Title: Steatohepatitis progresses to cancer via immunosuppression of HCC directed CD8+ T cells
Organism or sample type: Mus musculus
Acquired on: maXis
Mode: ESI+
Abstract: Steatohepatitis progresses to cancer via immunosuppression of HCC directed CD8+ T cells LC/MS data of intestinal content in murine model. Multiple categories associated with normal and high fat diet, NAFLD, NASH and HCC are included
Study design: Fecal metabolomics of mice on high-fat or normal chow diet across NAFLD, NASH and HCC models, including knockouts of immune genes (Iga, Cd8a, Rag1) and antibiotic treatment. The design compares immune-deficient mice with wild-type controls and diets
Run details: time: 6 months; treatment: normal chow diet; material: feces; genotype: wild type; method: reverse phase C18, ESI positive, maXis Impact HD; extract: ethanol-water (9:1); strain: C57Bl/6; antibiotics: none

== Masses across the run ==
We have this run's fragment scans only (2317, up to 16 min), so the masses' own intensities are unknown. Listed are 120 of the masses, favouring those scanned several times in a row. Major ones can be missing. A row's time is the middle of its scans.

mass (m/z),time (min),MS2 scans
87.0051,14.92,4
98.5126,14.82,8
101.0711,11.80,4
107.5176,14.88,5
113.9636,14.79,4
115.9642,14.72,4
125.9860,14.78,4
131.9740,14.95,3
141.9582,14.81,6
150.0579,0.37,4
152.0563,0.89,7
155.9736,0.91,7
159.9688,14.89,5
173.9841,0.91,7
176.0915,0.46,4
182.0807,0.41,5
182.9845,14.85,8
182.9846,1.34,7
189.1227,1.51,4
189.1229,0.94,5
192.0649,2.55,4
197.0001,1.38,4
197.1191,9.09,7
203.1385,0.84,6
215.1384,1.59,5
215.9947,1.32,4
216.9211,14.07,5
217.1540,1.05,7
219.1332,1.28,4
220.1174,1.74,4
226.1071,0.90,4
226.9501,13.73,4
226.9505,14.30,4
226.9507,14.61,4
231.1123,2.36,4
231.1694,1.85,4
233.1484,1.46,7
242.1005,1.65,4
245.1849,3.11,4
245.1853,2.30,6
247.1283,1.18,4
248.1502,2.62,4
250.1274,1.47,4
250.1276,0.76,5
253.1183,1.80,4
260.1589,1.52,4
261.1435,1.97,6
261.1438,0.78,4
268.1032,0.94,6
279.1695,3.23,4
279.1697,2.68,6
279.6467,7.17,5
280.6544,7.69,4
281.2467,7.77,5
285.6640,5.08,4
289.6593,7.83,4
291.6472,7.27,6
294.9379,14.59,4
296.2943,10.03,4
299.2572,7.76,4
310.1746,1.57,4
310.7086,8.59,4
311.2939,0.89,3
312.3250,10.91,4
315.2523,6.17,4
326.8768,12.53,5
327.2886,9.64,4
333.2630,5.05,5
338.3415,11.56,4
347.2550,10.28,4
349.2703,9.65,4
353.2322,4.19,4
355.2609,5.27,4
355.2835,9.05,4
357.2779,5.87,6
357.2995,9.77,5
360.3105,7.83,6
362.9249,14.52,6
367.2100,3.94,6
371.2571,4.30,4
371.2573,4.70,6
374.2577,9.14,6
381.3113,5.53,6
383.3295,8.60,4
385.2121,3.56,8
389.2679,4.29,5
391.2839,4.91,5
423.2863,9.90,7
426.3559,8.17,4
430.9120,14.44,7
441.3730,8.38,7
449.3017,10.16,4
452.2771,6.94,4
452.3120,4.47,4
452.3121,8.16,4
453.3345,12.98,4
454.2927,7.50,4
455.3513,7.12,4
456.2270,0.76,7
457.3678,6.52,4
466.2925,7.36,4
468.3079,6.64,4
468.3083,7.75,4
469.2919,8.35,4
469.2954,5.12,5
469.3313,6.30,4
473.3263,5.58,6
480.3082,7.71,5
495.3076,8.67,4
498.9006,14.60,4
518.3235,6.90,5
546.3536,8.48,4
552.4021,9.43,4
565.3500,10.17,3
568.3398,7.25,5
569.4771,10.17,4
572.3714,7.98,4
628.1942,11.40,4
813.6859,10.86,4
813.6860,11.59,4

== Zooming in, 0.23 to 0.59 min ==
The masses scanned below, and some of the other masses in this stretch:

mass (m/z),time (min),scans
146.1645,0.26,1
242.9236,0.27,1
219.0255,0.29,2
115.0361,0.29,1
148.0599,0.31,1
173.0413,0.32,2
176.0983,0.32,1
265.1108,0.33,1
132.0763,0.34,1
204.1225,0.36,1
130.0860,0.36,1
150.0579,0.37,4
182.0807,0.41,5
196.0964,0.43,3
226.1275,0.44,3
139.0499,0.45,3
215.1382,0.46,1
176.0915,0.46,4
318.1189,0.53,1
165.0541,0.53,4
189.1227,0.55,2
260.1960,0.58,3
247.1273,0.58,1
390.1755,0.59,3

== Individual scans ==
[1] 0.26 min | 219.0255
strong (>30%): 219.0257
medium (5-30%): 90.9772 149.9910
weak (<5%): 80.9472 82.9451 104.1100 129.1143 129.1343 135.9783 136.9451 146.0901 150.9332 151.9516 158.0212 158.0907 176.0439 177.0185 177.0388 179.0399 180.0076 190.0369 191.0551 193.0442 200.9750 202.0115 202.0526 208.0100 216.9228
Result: Likely inorganic or metal-containing ion. This scan alone may not settle the call. Confidence 0.78.

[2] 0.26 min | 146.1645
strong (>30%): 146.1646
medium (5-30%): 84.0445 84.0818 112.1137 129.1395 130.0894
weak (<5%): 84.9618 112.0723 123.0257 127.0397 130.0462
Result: [M+H]+ of C7H19N3; best candidate, uncertain: spermidine, NCCCCNCCCN.

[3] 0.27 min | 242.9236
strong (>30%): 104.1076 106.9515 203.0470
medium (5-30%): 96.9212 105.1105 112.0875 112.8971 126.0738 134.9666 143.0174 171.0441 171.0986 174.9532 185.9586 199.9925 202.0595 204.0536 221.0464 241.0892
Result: Likely inorganic or metal-containing ion. This scan alone may not settle the call. Confidence 0.58.

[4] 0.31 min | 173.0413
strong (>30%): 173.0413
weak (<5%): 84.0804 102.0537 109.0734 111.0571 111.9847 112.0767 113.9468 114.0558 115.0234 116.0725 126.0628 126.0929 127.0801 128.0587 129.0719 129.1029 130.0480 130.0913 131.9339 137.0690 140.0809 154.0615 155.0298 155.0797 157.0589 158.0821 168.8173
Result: Losses from the precursor: H2O to 155.0298.

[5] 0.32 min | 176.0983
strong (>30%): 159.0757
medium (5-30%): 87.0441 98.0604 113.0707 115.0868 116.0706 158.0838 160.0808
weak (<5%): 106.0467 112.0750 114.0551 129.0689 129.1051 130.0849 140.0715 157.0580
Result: By mass alone: 115.0868 C5H11N2O+.

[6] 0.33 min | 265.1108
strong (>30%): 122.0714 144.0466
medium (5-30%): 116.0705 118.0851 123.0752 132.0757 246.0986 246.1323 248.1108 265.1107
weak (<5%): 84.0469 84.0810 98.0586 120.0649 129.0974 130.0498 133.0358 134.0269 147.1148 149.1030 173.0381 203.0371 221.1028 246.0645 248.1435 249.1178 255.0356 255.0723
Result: Ion formula C12H17N4OS+; adduct and structure open. Confidence 0.97. Likely class: Diazines.

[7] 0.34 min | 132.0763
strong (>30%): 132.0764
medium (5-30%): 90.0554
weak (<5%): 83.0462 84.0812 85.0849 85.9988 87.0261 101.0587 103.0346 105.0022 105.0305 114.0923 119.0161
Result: [M+H]+ of C4H9N3O2, probably Creatine, CN(CC(=O)O)C(=N)N. Confidence 0.74. Likely class: Carboxylic acids and derivatives. This scan alone may not settle the call.
Candidates for C4H9N3O2 [M+H]+, with the chance of each:
- Creatine, CN(CC(=O)O)C(=N)N (74%)
- none of these (26%)

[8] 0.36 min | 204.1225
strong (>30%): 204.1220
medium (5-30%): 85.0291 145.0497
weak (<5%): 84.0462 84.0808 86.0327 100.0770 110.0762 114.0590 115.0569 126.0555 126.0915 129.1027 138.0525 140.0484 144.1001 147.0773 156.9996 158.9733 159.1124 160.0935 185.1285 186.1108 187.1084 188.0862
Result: Losses from the precursor: C3H9N to 145.0497. Ion formula C9H18NO4+; adduct and structure open. This scan alone may not settle the call. Confidence 0.98.

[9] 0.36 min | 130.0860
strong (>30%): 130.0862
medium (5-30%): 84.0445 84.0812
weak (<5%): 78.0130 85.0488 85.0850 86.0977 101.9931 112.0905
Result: Losses from the precursor: CH2O2 to 84.0812, C2H6O to 84.0445. Fragments: 84.0812 C5H10N+, 84.0445 C4H6NO+. [M+H]+ of C6H11NO2; best candidate, uncertain: Pipecolic acid, O=C(O)C1CCCCN1. Confidence 0.69. Likely class: Carboxylic acids and derivatives.
Candidates for C6H11NO2 [M+H]+, with the chance of each:
- Pipecolic acid, O=C(O)C1CCCCN1 (69%)
- none of these (31%)

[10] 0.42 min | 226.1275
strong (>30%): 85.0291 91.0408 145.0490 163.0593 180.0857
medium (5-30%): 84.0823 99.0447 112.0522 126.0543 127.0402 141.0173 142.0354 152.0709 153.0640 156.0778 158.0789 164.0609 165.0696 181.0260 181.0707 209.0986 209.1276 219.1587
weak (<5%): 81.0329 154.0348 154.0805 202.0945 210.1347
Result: Fragments: 180.0857 C6H14NO5+, 163.0593 C6H11O5+, 145.0490 C6H9O4+, 85.0291 C4H5O2+. Ion formula C8H20NO6+; adduct and structure open. Confidence 1.00. Likely class: Organooxygen compounds.

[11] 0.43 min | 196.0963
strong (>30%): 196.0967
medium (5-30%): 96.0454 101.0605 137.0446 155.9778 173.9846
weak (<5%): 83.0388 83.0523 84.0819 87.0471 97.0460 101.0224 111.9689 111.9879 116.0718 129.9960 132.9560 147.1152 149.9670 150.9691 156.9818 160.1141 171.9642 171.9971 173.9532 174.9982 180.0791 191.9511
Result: Fragment formulas: 101.0605 C5H9O2+, 101.0224 C4H5O3+. Ion formula probably C10H14NO3+.

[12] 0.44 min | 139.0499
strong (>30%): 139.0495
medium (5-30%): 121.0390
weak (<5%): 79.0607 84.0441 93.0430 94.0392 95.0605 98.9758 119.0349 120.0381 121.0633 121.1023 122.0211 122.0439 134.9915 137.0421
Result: Losses from the precursor: H2O to 121.0390, CO2 to 95.0605. Likely formula C6H6N2O2 ([M+H]+, ion C6H7N2O2+). This scan alone may not settle the call. Confidence 0.93.
Candidates for C6H6N2O2 [M+H]+, with the chance of each:
- Urocanic acid, O=C(O)C=Cc1cnc[nH]1 (32%)
- none of these (68%)

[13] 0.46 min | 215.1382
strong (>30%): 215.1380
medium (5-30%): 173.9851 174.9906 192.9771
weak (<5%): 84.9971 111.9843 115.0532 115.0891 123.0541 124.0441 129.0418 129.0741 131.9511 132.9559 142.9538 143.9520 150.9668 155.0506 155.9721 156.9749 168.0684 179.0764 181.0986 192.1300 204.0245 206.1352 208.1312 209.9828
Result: Ion formula probably C10H19N2O3+. This scan alone may not settle the call.

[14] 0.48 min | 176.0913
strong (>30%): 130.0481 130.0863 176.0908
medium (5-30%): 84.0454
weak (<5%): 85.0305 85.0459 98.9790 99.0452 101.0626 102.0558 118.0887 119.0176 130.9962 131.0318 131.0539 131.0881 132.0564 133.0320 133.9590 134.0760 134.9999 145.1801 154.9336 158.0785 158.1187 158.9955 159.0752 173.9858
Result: Losses from the precursor: CH2O2 to 130.0863. Ion formula C7H14NO4+; adduct and structure open. This scan alone may not settle the call.

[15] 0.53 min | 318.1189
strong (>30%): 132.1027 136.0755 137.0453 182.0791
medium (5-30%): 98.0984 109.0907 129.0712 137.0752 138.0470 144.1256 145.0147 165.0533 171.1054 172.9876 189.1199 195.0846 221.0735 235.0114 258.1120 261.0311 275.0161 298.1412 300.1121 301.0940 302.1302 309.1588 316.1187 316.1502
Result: Losses from the precursor: NH3 to 301.0940. Assigned product ions: 137.0453 C5H5N4O+, 136.0755 C8H10NO+. Ion formula probably C14H16N5O4+. Confidence 0.54.

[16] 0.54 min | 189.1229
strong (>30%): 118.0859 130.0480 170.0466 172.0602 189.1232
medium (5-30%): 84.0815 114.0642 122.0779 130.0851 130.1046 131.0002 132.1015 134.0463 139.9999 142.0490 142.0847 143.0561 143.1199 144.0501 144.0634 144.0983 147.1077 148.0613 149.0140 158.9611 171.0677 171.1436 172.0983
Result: Assigned ions: 132.1015 C6H14NO2+, 118.0859 C5H12NO2+, 84.0815 C5H10N+. Likely formula C8H16N2O3 ([M+H]+, ion C8H17N2O3+).

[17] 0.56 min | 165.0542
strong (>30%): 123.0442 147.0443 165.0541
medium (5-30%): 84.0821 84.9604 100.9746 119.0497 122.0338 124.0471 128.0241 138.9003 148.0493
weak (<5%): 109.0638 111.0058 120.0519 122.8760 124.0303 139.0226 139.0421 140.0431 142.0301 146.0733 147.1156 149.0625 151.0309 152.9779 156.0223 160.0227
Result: Peaks explained: 147.0443 C9H7O2+, 123.0442 C7H7O2+, 119.0497 C8H7O+, 109.0638 C7H9O+. Ion formula C9H9O3+; adduct and structure open. Confidence 1.00.

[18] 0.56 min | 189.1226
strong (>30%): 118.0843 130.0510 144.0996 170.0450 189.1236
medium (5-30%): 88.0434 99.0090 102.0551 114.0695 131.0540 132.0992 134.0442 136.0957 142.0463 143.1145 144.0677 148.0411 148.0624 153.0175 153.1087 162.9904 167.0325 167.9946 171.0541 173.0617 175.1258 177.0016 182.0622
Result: Assigned ions: 136.0957 C5H14NO3+, 102.0551 C4H8NO2+. Likely formula C8H16N2O3 ([M+H]+, ion C8H17N2O3+). Some main peaks are unassigned, so the spectrum may be mixed.

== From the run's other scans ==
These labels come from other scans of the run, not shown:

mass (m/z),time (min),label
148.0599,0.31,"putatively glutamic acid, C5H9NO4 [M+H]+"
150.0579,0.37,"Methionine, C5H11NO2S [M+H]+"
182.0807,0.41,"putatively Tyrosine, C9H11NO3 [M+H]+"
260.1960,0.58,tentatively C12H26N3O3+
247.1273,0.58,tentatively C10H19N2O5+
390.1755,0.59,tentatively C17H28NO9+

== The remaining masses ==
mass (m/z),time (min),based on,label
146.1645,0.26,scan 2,"tentatively spermidine, C7H19N3 [M+H]+"
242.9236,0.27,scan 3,probably an inorganic or metal-containing ion
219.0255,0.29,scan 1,probably an inorganic or metal-containing ion
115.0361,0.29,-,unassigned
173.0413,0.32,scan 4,unassigned
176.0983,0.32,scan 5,unassigned
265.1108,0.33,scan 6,C12H17N4OS+
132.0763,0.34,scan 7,"likely Creatine, C4H9N3O2 [M+H]+"
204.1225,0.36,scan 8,probably C9H18NO4+
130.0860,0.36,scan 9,"tentatively Pipecolic acid, C6H11NO2 [M+H]+"
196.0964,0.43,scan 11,tentatively C10H14NO3+
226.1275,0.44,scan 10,C8H20NO6+
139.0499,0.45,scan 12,probably C6H6N2O2 [M+H]+
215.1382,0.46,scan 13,tentatively C10H19N2O3+
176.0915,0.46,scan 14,probably C7H14NO4+
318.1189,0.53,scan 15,tentatively C14H16N5O4+
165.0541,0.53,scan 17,C9H9O3+
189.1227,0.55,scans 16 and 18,probably C8H16N2O3 [M+H]+